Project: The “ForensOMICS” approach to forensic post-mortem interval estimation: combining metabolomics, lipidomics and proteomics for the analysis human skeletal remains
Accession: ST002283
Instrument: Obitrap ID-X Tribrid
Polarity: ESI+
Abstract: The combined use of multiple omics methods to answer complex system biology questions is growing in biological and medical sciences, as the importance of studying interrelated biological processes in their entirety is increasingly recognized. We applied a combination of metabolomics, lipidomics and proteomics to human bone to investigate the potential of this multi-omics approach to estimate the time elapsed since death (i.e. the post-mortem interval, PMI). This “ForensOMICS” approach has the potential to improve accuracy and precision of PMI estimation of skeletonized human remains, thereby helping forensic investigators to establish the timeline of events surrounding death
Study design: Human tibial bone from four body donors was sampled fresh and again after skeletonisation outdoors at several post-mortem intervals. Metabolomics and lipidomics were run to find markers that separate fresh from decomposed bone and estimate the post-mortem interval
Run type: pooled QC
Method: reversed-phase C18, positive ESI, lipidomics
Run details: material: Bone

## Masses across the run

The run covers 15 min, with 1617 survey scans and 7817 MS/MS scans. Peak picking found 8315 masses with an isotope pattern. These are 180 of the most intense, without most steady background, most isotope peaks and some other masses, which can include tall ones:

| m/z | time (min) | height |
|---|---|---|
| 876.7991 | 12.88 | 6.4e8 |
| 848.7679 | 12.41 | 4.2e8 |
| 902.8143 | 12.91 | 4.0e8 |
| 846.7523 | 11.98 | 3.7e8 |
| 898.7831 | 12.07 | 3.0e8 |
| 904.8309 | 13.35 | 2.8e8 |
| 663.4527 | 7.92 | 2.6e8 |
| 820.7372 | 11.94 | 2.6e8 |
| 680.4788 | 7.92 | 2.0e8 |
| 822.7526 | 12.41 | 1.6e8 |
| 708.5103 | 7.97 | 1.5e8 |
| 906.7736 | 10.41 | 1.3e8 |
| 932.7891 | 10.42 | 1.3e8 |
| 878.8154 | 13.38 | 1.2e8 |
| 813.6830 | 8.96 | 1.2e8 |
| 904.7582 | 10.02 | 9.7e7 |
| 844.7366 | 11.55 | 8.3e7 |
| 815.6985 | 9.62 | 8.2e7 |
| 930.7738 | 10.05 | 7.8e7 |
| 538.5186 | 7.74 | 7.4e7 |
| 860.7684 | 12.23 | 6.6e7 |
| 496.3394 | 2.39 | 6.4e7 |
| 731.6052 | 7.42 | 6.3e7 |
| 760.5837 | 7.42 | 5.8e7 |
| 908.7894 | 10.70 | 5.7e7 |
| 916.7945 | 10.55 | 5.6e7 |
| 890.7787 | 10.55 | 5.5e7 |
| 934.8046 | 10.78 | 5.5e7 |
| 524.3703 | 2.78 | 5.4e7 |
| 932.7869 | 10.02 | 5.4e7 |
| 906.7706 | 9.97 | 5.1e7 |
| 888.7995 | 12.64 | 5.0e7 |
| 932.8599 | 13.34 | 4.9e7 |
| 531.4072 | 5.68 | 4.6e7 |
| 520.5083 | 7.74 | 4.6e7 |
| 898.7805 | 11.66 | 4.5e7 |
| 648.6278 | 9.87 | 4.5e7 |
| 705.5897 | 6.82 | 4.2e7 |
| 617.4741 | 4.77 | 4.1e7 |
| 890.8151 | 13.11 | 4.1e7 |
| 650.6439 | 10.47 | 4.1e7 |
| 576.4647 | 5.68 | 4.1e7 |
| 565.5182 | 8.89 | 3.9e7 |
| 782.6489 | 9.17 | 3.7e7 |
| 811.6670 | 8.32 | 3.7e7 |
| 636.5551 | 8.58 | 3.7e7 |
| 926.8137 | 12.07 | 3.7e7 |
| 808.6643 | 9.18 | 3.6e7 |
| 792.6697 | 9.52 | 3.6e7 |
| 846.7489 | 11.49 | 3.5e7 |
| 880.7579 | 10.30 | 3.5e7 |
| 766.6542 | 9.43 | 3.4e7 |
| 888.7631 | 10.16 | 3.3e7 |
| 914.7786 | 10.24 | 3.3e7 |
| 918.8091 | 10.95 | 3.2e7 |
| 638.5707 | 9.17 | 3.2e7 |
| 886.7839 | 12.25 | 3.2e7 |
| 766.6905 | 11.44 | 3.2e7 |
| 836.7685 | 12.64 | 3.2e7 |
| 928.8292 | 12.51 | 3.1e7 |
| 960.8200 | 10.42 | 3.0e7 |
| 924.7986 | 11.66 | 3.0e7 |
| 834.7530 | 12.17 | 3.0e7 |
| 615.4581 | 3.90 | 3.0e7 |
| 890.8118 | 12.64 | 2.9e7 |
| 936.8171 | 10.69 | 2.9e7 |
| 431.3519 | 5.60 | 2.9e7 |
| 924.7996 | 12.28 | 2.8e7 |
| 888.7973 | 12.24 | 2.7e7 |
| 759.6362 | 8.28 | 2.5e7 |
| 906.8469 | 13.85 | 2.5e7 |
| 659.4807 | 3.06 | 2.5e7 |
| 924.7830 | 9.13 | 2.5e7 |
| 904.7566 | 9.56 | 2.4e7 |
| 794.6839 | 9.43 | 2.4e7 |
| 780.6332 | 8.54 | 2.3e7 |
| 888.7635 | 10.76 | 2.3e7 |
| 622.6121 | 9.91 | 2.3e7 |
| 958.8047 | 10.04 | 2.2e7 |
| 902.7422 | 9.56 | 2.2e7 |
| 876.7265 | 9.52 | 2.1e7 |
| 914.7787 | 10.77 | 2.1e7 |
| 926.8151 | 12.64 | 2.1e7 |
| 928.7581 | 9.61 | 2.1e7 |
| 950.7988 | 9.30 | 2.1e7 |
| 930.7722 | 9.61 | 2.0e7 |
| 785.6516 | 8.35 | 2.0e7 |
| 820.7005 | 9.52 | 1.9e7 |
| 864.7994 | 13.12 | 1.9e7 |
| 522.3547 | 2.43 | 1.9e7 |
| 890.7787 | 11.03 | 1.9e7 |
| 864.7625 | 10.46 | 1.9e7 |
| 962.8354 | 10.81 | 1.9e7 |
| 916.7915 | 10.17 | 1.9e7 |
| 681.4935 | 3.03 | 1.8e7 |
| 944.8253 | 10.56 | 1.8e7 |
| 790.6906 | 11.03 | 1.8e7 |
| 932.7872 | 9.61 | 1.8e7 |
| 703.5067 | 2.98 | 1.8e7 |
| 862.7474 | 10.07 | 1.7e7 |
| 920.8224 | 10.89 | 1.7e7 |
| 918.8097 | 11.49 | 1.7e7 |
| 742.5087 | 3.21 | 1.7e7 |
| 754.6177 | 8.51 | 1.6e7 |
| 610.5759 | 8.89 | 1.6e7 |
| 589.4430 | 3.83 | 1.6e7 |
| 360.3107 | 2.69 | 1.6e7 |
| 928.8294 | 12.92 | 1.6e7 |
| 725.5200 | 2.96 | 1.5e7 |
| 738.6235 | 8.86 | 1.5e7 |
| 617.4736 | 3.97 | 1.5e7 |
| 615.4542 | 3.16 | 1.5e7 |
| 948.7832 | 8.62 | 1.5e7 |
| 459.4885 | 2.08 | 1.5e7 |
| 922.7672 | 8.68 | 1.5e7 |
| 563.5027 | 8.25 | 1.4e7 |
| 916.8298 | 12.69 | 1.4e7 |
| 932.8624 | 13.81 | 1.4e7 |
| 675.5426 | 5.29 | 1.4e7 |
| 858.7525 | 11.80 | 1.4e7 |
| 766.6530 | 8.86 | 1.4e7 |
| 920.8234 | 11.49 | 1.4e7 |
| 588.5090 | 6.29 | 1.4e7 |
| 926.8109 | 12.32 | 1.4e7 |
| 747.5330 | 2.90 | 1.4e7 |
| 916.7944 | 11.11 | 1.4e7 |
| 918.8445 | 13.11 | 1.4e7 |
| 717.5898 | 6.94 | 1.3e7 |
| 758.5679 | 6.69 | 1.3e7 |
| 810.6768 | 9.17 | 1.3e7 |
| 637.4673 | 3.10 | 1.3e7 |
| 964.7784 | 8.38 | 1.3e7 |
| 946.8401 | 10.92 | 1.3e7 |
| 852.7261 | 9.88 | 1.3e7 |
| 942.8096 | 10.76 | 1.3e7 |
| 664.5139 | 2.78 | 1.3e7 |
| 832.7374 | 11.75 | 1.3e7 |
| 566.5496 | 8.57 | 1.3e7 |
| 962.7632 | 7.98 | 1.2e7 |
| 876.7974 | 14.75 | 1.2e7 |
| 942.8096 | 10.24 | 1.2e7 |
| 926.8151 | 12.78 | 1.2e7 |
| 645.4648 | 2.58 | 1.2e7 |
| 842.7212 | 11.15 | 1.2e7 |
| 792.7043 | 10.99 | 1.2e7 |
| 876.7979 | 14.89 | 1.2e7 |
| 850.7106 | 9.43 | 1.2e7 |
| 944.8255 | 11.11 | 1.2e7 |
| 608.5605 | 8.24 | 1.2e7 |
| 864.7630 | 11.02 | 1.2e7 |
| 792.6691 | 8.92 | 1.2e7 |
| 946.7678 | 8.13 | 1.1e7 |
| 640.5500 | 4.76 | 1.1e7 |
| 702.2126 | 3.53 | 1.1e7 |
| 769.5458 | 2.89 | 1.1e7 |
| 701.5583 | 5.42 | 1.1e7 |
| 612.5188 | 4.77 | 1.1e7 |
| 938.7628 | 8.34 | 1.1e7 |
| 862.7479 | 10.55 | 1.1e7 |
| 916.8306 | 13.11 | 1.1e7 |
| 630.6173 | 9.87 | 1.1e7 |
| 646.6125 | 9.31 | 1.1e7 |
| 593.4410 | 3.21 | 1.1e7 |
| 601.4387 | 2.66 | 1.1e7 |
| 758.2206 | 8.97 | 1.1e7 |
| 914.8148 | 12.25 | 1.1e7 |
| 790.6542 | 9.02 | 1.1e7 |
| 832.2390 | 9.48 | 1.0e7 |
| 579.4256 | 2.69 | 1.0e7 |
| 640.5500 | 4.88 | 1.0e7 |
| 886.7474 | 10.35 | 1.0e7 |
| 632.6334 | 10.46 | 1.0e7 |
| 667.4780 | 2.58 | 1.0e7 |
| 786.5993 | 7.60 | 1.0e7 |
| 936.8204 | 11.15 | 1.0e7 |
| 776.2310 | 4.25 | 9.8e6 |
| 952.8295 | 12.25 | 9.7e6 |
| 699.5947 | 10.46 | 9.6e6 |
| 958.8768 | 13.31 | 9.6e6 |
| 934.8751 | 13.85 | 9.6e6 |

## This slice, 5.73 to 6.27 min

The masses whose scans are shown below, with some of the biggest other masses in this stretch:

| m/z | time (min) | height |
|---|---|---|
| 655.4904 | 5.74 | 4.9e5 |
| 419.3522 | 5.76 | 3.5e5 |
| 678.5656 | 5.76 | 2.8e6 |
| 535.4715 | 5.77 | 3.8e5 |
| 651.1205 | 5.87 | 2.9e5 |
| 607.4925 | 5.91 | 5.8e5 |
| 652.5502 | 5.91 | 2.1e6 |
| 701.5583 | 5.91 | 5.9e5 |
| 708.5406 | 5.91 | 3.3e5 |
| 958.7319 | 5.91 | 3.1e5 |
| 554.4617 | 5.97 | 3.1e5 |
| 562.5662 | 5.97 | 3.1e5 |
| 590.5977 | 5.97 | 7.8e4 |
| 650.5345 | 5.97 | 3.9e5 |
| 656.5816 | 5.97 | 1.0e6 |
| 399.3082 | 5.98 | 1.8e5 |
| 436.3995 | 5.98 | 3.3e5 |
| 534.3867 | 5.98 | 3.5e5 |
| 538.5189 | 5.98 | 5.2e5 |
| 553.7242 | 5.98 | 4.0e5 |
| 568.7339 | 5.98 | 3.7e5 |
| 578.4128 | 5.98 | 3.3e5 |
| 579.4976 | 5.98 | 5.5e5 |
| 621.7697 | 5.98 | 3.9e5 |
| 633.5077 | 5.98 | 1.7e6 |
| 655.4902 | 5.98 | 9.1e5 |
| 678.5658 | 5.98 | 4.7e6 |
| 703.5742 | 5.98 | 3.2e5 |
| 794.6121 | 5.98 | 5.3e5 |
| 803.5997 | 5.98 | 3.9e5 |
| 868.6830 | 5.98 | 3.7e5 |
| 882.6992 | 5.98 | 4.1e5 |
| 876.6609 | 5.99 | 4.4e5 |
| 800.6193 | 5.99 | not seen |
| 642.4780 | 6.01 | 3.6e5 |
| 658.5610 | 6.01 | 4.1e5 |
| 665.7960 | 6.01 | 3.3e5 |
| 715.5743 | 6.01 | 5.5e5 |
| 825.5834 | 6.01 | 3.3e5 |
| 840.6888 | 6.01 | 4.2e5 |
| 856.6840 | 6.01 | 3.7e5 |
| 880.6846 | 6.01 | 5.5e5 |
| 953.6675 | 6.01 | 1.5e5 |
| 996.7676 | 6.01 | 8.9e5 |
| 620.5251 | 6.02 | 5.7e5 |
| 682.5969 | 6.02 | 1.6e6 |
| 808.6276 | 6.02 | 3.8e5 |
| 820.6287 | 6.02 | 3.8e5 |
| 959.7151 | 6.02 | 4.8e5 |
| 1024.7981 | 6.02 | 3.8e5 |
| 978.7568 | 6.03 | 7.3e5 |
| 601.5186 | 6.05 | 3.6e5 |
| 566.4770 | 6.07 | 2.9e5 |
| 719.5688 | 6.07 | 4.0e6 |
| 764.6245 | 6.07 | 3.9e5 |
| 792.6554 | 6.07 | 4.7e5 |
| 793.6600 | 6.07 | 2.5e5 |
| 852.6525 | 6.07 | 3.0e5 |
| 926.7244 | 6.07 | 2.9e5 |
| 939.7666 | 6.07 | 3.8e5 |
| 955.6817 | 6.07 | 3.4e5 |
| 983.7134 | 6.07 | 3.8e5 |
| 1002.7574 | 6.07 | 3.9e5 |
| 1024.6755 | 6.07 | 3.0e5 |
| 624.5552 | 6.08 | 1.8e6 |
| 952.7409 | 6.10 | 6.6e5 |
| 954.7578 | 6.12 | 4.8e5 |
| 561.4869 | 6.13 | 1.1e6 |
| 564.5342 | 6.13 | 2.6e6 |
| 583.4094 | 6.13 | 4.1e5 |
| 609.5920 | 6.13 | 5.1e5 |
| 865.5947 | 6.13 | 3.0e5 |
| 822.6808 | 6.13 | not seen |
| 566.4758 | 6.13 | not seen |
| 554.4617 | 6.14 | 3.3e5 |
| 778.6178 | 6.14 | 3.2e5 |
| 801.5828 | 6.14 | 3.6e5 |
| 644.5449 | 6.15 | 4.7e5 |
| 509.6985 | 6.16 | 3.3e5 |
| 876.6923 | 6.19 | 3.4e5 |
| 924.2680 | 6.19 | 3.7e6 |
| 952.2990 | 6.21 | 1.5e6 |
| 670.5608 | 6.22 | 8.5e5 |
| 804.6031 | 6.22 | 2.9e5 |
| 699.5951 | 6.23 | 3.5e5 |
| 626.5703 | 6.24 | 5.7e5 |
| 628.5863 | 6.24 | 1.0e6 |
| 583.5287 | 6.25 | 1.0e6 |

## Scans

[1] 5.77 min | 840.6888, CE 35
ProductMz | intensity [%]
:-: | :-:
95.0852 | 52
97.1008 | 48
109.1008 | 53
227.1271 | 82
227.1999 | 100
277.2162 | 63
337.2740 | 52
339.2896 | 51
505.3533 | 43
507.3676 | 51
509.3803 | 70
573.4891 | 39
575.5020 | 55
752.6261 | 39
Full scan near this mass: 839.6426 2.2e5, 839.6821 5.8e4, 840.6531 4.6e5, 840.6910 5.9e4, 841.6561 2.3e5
Low-mass fragments fit 109.1008 C8H13+, 97.1008 C7H13+, 95.0852 C7H11+. The spectrum may be mixed.

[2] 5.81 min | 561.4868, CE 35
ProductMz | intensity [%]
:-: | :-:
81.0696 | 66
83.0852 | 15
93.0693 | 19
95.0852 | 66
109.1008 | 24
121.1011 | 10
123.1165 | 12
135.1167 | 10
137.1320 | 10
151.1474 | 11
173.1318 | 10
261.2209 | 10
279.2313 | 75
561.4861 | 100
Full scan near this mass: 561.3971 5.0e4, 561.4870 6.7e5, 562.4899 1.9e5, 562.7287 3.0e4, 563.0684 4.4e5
The ion is C36H65O4+.
Peaks: 561.4861: C36H65O4+ (precursor) | 279.2313: C18H31O2+ | 261.2209: C18H29O+ | 173.1318: C13H17+ | 151.1474: C11H19+ | 137.1320: C10H17+ | 135.1167: C10H15+ | 123.1165: C9H15+ | 121.1011: C9H13+ | 109.1008: C8H13+ | 95.0852: C7H11+ | 93.0693: C7H9+ | 83.0852: C6H11+ | 81.0696: C6H9+

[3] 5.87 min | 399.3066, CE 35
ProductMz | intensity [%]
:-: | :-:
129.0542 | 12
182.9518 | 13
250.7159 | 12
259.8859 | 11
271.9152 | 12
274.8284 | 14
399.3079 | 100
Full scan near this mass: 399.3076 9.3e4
Best ion formula, uncertain: C21H44NaO5+. This ion alone may not settle the call.

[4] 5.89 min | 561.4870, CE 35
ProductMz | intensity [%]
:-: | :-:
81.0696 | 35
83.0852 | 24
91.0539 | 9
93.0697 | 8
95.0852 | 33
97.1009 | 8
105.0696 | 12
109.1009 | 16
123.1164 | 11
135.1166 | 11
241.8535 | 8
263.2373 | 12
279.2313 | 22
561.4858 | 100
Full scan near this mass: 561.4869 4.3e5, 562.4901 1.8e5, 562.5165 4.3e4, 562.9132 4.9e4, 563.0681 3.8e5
The ion is C36H65O4+.
Peaks: 561.4858: C36H65O4+ (precursor) | 279.2313: C18H31O2+ | 135.1166: C10H15+ | 123.1164: C9H15+ | 109.1009: C8H13+ | 105.0696: C8H9+ | 97.1009: C7H13+ | 95.0852: C7H11+ | 93.0697: C7H9+ | 91.0539: C7H7+ | 83.0852: C6H11+ | 81.0696: C6H9+

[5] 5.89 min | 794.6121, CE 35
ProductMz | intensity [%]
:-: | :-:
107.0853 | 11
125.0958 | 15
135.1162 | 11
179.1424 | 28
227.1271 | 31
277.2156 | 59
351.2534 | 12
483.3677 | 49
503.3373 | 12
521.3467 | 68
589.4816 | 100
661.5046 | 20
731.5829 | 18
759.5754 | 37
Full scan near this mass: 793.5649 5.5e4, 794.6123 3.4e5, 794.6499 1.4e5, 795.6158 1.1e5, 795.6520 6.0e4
Neutral losses: H2O + NH3 to 759.5754. Low-mass fragments fit 135.1162 C10H15+, 125.0958 C8H13O+, 107.0853 C8H11+.

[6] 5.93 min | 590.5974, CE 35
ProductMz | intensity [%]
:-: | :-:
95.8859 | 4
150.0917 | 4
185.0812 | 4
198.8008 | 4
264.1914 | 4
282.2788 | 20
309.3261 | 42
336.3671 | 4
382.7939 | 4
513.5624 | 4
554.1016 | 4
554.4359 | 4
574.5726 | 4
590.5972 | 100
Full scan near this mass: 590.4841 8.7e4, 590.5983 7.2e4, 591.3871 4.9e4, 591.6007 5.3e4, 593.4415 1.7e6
Formula candidates: C38H76N3O+, score 0.16. The spectrum may be mixed.

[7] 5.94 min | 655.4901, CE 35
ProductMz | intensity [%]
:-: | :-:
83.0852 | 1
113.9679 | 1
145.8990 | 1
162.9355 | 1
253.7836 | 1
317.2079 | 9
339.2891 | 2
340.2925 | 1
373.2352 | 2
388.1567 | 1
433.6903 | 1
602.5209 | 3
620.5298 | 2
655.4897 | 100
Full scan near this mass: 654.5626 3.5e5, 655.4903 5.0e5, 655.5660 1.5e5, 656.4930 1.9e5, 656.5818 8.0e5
Best ion formula, uncertain: C39H68NaO6+.
Peaks: 655.4897: C39H68NaO6+ (precursor) | 339.2891: C21H39O3+ | 317.2079: C18H30NaO3+ | 83.0852: C6H11+

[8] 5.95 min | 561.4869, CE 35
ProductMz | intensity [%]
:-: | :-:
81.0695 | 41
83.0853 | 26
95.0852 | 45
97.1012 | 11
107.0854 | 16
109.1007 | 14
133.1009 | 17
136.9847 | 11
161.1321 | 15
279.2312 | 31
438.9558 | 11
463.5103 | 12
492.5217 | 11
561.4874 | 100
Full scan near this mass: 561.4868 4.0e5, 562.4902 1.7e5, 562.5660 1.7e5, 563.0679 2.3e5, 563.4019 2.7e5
The ion is C36H65O4+.
Peaks: 561.4874: C36H65O4+ (precursor) | 279.2312: C18H31O2+ | 161.1321: C12H17+ | 133.1009: C10H13+ | 109.1007: C8H13+ | 107.0854: C8H11+ | 97.1012: C7H13+ | 95.0852: C7H11+ | 83.0853: C6H11+ | 81.0695: C6H9+

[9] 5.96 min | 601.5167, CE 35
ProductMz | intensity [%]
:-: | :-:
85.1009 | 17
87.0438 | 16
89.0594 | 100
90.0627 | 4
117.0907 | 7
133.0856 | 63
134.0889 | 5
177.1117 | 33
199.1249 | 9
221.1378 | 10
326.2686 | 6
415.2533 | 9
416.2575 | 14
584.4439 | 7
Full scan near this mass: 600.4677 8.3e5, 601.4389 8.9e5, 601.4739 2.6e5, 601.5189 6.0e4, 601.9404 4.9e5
Best ion formula, uncertain: C39H69O4+. This ion alone may not settle the call. The spectrum may be mixed.
Peaks: 117.0907: C6H13O2+ | 87.0438: C4H7O2+ | 85.1009: C6H13+

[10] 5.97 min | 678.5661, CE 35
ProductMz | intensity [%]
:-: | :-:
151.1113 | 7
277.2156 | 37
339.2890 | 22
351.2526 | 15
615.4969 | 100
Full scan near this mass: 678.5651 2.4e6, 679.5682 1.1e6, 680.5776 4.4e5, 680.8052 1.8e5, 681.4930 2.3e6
Likely formula C41H72O6 ([M+NH4]+, ion C41H76NO6+).
Peaks: 615.4969: C39H67O5+ | 351.2526: C21H35O4+ | 339.2890: C21H39O3+ | 277.2156: C18H29O2+ | 151.1113: C10H15O+

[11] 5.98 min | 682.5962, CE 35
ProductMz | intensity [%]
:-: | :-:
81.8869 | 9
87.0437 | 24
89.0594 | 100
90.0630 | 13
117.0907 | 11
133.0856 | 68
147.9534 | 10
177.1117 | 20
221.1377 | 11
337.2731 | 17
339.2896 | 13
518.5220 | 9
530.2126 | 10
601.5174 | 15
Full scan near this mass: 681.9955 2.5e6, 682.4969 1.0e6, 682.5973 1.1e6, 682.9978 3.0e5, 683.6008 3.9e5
Best ion formula, uncertain: C41H80NO6+. The spectrum may be mixed.
Peaks: 601.5174: C39H69O4+ | 339.2896: C21H39O3+ | 337.2731: C21H37O3+ | 117.0907: C6H13O2+ | 87.0437: C4H7O2+

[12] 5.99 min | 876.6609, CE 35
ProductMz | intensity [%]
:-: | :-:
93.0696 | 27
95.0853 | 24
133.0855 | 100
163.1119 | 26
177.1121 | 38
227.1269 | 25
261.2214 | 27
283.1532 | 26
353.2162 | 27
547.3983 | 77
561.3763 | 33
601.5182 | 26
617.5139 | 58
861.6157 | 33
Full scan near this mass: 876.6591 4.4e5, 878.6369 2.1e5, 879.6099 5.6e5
Best ion formula, uncertain: C44H94NO15+. The call may need more than this one scan.

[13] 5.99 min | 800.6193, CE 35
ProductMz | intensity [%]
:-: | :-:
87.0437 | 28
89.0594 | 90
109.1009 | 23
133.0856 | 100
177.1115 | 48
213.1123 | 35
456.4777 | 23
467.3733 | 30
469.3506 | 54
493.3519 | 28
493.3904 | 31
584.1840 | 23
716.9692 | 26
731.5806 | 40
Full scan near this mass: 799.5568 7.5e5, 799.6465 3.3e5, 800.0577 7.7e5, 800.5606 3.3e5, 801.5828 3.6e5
Low-mass fragments fit 133.0856 C6H13O3+, 109.1009 C8H13+, 89.0594 C4H9O2+, 87.0437 C4H7O2+.

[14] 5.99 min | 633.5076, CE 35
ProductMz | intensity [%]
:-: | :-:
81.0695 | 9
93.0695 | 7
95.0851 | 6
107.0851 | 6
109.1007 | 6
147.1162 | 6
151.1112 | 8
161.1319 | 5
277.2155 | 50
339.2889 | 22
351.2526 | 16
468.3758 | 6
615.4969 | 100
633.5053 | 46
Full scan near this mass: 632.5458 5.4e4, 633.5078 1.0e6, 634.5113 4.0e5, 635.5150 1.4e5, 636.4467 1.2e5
Appears at about the same time as scan 7, and the two masses fit one molecule, C39H68O6, as [M+Na]+ there and [M+H]+ here. So this ion is probably C39H69O6+.
Peaks: 633.5053: C39H69O6+ (precursor) | 615.4969: C39H67O5+ | 351.2526: C21H35O4+ | 339.2889: C21H39O3+ | 277.2155: C18H29O2+ | 161.1319: C12H17+ | 151.1112: C10H15O+ | 147.1162: C11H15+ | 109.1007: C8H13+ | 107.0851: C8H11+ | 95.0851: C7H11+ | 93.0695: C7H9+ | 81.0695: C6H9+

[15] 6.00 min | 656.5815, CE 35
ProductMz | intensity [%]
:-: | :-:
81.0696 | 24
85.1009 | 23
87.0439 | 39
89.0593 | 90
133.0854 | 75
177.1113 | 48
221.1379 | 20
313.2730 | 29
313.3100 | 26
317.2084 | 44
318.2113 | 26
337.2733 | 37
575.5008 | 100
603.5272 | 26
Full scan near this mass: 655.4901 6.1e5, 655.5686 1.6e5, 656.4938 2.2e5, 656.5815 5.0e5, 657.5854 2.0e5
Best ion formula, uncertain: C39H78NO6+. The spectrum may be mixed.
Peaks: 575.5008: C37H67O4+ | 337.2733: C21H37O3+ | 313.3100: C20H41O2+ | 313.2730: C19H37O3+ | 87.0439: C4H7O2+ | 85.1009: C6H13+ | 81.0696: C6H9+

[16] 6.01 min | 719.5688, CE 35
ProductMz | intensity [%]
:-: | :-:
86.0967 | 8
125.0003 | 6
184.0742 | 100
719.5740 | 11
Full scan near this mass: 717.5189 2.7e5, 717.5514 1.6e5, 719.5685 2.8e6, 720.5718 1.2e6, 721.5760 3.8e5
Likely formula C39H79N2O7P ([M+H]+, ion C39H80N2O7P+).
Peaks: 719.5740: C39H80N2O7P+ (precursor) | 125.0003: C2H6O4P+ | 86.0967: C5H12N+

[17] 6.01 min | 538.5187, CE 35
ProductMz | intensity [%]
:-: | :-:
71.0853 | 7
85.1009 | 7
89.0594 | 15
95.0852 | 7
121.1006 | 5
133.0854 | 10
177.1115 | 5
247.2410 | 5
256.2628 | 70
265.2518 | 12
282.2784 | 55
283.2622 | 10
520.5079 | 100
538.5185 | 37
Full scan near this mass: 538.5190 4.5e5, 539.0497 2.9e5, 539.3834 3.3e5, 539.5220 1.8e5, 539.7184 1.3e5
Likely formula C34H67NO3 ([M+H]+, ion C34H68NO3+).
Peaks: 538.5185: C34H68NO3+ (precursor) | 520.5079: C34H66NO2+ | 283.2622: C18H35O2+ | 282.2784: C18H36NO+ | 265.2518: C18H33O+ | 256.2628: C16H34NO+ | 247.2410: C18H31+ | 121.1006: C9H13+ | 95.0852: C7H11+ | 85.1009: C6H13+ | 71.0853: C5H11+
Possible structures for C34H67NO3 [M+H]+ (probability): N-palmitoyl-3-ketodihydrosphingosine, CCCCCCCCCCCCCCCC(=O)NC(CO)C(=O)CCCCCCCCCCCCCCC (0.12) | not listed (0.88)

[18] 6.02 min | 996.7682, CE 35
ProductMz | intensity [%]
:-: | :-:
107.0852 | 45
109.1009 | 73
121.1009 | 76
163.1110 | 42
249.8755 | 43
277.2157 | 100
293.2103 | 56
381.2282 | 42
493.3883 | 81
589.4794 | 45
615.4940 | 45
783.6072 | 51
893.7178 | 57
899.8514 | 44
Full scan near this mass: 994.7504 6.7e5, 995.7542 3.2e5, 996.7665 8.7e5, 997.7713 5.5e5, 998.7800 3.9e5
Low-mass fragments fit 163.1110 C11H15O+, 121.1009 C9H13+, 109.1009 C8H13+, 107.0852 C8H11+.

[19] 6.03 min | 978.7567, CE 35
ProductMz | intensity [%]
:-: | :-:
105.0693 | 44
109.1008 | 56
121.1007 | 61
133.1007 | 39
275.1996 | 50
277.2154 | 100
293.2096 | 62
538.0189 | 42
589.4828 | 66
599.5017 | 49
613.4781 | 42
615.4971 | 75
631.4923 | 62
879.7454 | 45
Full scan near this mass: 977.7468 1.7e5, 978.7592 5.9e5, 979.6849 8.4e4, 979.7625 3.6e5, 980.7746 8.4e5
Low-mass fragments fit 133.1007 C10H13+, 121.1007 C9H13+, 109.1008 C8H13+, 105.0693 C8H9+.

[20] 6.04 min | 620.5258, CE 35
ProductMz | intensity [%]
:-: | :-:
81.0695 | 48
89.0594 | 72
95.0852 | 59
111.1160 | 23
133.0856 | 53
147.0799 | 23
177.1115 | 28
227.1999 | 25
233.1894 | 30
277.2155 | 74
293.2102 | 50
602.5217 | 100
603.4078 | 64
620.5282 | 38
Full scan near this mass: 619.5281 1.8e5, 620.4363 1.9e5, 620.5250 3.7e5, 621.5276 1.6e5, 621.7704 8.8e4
Low-mass fragments fit 133.0856 C6H13O3+, 111.1160 C8H15+, 95.0852 C7H11+, 89.0594 C4H9O2+, 81.0695 C6H9+.

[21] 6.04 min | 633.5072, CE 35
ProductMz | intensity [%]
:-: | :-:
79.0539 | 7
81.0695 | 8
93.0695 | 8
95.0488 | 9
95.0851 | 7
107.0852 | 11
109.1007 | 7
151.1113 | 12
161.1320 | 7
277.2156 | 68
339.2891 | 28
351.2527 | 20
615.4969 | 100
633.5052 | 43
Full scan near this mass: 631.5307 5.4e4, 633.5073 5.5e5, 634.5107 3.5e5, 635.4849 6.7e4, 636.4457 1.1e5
Appears at about the same time as scan 7, and the two masses fit one molecule, C39H68O6, as [M+Na]+ there and [M+H]+ here. That would make the ion C39H69O6+.
Peaks: 633.5052: C39H69O6+ (precursor) | 615.4969: C39H67O5+ | 351.2527: C21H35O4+ | 339.2891: C21H39O3+ | 277.2156: C18H29O2+ | 161.1320: C12H17+ | 151.1113: C10H15O+ | 109.1007: C8H13+ | 107.0852: C8H11+ | 95.0851: C7H11+ | 95.0488: C6H7O+ | 93.0695: C7H9+ | 81.0695: C6H9+ | 79.0539: C6H7+

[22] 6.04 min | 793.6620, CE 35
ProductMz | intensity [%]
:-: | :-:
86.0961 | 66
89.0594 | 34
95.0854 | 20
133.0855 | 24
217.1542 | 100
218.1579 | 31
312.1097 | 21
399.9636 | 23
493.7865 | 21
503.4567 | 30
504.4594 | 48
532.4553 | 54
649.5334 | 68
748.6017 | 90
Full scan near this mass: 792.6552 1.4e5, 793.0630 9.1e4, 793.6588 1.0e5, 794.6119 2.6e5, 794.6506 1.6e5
Neutral losses: C2H7N to 748.6017. Low-mass fragments fit 133.0855 C6H13O3+, 95.0854 C7H11+, 89.0594 C4H9O2+, 86.0961 C5H12N+. The spectrum may be mixed.

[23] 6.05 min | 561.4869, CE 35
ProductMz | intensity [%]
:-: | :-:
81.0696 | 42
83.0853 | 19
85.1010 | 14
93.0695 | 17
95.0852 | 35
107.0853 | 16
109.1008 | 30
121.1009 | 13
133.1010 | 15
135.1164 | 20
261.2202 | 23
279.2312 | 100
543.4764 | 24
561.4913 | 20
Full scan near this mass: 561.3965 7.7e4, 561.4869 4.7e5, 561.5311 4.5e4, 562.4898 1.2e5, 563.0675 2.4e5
The ion is C36H65O4+.
Peaks: 561.4913: C36H65O4+ (precursor) | 543.4764: C36H63O3+ | 279.2312: C18H31O2+ | 261.2202: C18H29O+ | 135.1164: C10H15+ | 133.1010: C10H13+ | 121.1009: C9H13+ | 109.1008: C8H13+ | 107.0853: C8H11+ | 95.0852: C7H11+ | 93.0695: C7H9+ | 85.1010: C6H13+ | 83.0853: C6H11+ | 81.0696: C6H9+

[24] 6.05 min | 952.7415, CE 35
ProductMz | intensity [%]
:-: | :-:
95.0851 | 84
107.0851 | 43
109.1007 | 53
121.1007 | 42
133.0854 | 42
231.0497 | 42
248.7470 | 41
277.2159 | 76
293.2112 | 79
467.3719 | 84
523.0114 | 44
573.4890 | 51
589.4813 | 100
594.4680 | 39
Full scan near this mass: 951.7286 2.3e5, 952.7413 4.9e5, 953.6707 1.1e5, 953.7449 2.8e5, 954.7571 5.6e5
Low-mass fragments fit 133.0854 C6H13O3+, 121.1007 C9H13+, 109.1007 C8H13+, 107.0851 C8H11+, 95.0851 C7H11+.

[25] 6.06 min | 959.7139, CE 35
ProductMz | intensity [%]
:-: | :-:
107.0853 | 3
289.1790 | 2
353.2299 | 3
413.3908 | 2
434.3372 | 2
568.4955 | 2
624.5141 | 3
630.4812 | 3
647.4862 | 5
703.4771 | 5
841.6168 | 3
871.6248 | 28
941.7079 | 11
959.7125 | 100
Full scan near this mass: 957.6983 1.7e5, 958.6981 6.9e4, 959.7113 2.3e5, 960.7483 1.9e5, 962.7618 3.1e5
Low-mass fragments fit 107.0853 C8H11+.

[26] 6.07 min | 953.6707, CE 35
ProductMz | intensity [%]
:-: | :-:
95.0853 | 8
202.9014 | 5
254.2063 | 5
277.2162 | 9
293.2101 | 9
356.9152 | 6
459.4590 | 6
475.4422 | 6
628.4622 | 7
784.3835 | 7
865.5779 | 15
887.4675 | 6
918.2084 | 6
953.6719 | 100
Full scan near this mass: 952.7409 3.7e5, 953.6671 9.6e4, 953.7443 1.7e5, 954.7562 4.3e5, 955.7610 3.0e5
Low-mass fragments fit 95.0853 C7H11+. The spectrum may be mixed.

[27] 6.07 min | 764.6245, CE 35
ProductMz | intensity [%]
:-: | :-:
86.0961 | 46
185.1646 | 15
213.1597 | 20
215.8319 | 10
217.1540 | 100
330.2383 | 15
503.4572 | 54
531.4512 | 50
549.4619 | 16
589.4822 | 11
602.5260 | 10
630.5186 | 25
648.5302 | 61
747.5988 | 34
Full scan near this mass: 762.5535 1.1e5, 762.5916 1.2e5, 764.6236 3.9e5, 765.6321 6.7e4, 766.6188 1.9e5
Best ion formula, uncertain: C43H82N5O6+.
Peaks: 747.5988: C43H79N4O6+ | 630.5186: C38H68N3O4+ | 589.4822: C37H65O5+ | 549.4619: C33H61N2O4+ | 531.4512: C33H59N2O3+ | 503.4572: C32H59N2O2+ | 330.2383: C16H32N3O4+ | 217.1540: C10H21N2O3+ | 213.1597: C11H21N2O2+ | 185.1646: C10H21N2O+ | 86.0961: C5H12N+

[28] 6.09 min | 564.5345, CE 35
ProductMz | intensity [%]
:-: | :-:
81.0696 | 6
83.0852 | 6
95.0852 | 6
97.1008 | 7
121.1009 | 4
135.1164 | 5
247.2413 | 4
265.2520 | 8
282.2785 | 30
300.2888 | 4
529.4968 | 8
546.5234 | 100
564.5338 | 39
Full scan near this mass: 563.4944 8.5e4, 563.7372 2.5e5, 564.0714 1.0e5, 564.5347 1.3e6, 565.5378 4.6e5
The ion is C36H70NO3+.
Peaks: 564.5338: C36H70NO3+ (precursor) | 546.5234: C36H68NO2+ | 529.4968: C36H65O2+ | 300.2888: C18H38NO2+ | 282.2785: C18H36NO+ | 265.2520: C18H33O+ | 247.2413: C18H31+ | 135.1164: C10H15+ | 121.1009: C9H13+ | 97.1008: C7H13+ | 95.0852: C7H11+ | 83.0852: C6H11+ | 81.0696: C6H9+

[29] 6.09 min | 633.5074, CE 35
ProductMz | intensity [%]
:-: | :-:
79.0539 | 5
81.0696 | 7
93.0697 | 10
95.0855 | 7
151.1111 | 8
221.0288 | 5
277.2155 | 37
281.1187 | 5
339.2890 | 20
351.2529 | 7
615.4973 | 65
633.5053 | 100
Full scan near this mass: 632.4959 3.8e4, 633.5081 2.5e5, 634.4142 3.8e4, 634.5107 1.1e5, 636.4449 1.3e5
Comes out with scan 7, and the two masses fit one molecule, C39H68O6, as [M+Na]+ there and [M+H]+ here. The ion is then C39H69O6+.
Peaks: 633.5053: C39H69O6+ (precursor) | 615.4973: C39H67O5+ | 351.2529: C21H35O4+ | 339.2890: C21H39O3+ | 277.2155: C18H29O2+ | 151.1111: C10H15O+ | 95.0855: C7H11+ | 93.0697: C7H9+ | 81.0696: C6H9+ | 79.0539: C6H7+

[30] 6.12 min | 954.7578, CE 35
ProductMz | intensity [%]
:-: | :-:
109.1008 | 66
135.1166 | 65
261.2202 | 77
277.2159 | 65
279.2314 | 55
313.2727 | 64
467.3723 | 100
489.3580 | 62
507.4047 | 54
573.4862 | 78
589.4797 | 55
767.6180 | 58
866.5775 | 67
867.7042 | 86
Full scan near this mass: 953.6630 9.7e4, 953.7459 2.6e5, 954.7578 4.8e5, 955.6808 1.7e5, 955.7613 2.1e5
Low-mass fragments fit 135.1166 C10H15+, 109.1008 C8H13+.

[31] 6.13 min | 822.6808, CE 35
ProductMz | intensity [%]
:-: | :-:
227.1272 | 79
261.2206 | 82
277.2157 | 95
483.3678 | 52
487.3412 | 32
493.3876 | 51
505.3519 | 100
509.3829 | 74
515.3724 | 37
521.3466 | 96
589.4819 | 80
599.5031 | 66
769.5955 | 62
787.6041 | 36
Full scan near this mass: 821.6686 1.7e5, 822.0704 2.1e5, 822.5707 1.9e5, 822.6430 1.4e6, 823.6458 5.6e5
Best ion formula, uncertain: C49H92NO8+.
Peaks: 589.4819: C37H65O5+ | 509.3829: C30H53O6+ | 493.3876: C30H53O5+ | 483.3678: C28H51O6+ | 277.2157: C18H29O2+ | 261.2206: C18H29O+ | 227.1272: C12H19O4+

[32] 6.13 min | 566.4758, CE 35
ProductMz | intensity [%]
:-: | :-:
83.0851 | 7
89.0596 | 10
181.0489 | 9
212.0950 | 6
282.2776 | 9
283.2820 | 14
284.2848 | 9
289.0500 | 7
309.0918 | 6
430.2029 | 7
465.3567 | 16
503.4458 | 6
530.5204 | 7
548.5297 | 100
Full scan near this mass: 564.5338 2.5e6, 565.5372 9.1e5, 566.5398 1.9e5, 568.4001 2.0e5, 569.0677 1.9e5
Best ion formula, uncertain: C34H64NO5+. A better scan would help confirm this. Some main peaks are unassigned, so the spectrum may be mixed.

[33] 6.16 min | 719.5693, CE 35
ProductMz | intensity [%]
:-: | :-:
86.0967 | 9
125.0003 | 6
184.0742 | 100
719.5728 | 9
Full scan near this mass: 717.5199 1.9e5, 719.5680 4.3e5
Likely formula C39H79N2O7P ([M+H]+, ion C39H80N2O7P+).
Peaks: 719.5728: C39H80N2O7P+ (precursor) | 125.0003: C2H6O4P+ | 86.0967: C5H12N+

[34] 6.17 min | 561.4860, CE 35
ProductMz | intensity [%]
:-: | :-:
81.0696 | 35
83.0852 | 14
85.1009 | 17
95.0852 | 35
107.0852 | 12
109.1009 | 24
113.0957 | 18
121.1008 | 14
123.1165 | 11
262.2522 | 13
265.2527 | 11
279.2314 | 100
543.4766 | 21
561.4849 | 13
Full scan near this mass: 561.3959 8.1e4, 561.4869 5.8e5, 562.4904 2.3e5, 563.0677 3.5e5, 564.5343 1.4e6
The ion is C36H65O4+.
Peaks: 561.4849: C36H65O4+ (precursor) | 543.4766: C36H63O3+ | 279.2314: C18H31O2+ | 265.2527: C18H33O+ | 123.1165: C9H15+ | 121.1008: C9H13+ | 113.0957: C7H13O+ | 109.1009: C8H13+ | 107.0852: C8H11+ | 95.0852: C7H11+ | 85.1009: C6H13+ | 83.0852: C6H11+ | 81.0696: C6H9+

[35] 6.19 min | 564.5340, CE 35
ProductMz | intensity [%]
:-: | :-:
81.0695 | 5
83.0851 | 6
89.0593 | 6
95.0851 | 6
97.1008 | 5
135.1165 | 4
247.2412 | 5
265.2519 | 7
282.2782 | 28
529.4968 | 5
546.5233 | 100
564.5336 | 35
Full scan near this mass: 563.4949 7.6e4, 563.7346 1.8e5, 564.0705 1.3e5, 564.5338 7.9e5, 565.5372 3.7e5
The ion is C36H70NO3+.
Peaks: 564.5336: C36H70NO3+ (precursor) | 546.5233: C36H68NO2+ | 529.4968: C36H65O2+ | 282.2782: C18H36NO+ | 265.2519: C18H33O+ | 247.2412: C18H31+ | 135.1165: C10H15+ | 97.1008: C7H13+ | 95.0851: C7H11+ | 83.0851: C6H11+ | 81.0695: C6H9+

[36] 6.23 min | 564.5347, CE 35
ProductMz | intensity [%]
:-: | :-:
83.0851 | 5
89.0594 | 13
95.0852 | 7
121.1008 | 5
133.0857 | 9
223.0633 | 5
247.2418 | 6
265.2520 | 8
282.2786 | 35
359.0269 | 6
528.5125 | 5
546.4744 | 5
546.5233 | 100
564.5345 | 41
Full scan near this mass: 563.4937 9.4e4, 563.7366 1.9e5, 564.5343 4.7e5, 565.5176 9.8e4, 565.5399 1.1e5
The ion is C36H70NO3+.
Peaks: 564.5345: C36H70NO3+ (precursor) | 546.5233: C36H68NO2+ | 528.5125: C36H66NO+ | 282.2786: C18H36NO+ | 265.2520: C18H33O+ | 247.2418: C18H31+ | 121.1008: C9H13+ | 95.0852: C7H11+ | 83.0851: C6H11+

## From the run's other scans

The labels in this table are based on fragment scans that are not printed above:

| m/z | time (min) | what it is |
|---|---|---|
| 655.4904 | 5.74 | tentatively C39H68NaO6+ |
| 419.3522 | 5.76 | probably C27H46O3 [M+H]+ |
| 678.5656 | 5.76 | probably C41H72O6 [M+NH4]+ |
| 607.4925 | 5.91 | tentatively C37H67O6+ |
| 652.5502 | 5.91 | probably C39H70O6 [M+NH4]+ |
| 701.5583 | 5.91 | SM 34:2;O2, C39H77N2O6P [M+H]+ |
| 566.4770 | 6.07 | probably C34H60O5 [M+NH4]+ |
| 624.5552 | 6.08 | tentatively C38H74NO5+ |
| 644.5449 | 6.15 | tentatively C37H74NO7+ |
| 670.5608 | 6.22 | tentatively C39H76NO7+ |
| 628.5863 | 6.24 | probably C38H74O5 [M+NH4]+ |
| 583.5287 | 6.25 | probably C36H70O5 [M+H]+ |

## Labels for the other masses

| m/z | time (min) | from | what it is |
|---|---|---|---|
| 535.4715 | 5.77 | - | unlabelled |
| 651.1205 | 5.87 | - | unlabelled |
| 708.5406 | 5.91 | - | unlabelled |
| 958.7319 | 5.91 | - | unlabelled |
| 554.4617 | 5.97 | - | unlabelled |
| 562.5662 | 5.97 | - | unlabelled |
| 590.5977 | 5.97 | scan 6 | unlabelled |
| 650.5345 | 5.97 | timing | probably [M+NH4]+ of the molecule that gives 633.5077 (tentatively C39H68O6) |
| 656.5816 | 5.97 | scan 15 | tentatively C39H78NO6+ (the spectrum may be mixed) |
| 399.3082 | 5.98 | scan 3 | tentatively C21H44NaO5+ |
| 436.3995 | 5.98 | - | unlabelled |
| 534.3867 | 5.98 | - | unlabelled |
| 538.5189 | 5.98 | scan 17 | probably C34H67NO3 [M+H]+ |
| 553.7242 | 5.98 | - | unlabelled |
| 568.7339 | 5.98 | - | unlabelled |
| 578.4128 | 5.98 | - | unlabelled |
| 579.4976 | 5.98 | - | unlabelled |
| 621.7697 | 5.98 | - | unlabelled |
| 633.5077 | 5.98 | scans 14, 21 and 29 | tentatively C39H69O6+, which with 655.4902 and 650.5345 fits [M+H]+ of C39H68O6 |
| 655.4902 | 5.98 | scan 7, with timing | probably [M+Na]+ of the molecule that gives 633.5077 (tentatively C39H68O6) |
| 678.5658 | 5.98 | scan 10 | probably C41H72O6 [M+NH4]+ |
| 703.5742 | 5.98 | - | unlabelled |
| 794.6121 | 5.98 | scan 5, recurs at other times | unlabelled (perhaps background, or a peak's tail) |
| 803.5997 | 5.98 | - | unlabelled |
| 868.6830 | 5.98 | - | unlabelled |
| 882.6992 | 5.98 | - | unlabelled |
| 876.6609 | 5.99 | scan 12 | tentatively C44H94NO15+ |
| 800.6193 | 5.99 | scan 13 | unlabelled |
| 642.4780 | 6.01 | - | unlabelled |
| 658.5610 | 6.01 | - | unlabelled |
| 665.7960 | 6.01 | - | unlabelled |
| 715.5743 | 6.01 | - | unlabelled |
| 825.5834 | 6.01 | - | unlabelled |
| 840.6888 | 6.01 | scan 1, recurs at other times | unlabelled (perhaps background, or a peak's tail) |
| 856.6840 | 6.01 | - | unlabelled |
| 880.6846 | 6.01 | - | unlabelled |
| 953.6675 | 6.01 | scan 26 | unlabelled |
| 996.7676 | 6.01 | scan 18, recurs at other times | unlabelled (perhaps background, or a peak's tail) |
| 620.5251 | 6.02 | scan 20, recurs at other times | unlabelled (perhaps background, or a peak's tail) |
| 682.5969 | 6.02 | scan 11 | tentatively C41H80NO6+ (the spectrum may be mixed) |
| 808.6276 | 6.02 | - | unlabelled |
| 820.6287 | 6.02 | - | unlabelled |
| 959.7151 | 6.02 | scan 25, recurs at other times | unlabelled (perhaps background, or a peak's tail) |
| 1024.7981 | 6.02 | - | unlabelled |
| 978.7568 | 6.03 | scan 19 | unlabelled |
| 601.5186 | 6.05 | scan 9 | tentatively C39H69O4+ (the spectrum may be mixed) |
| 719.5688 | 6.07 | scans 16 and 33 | probably C39H79N2O7P [M+H]+ |
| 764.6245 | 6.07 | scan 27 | tentatively C43H82N5O6+ |
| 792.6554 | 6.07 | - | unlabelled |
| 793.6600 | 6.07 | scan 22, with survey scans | probably an isotope peak of 792.6554 |
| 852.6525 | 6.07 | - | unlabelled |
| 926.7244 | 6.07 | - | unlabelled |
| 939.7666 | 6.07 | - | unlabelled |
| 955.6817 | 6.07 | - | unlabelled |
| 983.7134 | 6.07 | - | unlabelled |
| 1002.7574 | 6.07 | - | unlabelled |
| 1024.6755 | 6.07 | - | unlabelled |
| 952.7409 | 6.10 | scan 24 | unlabelled |
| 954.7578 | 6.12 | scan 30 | unlabelled |
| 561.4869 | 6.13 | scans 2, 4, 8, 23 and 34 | C36H65O4+ |
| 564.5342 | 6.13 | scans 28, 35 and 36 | C36H70NO3+ |
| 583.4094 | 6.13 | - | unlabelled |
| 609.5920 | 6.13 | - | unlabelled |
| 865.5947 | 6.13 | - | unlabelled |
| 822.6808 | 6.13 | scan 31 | tentatively C49H92NO8+ (not in the survey scan, so doubtful) |
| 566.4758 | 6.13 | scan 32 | tentatively C34H64NO5+ (the spectrum may be mixed) (not in the survey scan, so doubtful) |
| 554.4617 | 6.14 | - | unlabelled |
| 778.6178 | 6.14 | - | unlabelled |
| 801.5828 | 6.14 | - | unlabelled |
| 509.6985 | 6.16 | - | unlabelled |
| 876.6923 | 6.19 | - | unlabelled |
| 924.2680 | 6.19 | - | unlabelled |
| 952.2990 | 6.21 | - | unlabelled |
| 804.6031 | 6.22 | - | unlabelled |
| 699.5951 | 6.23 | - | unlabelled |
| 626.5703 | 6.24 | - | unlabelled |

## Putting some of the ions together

- At 5.98 min, 3 masses probably come from one molecule, C39H68O6: 633.5077 [M+H]+, 655.4902 [M+Na]+ and 650.5345 [M+NH4]+.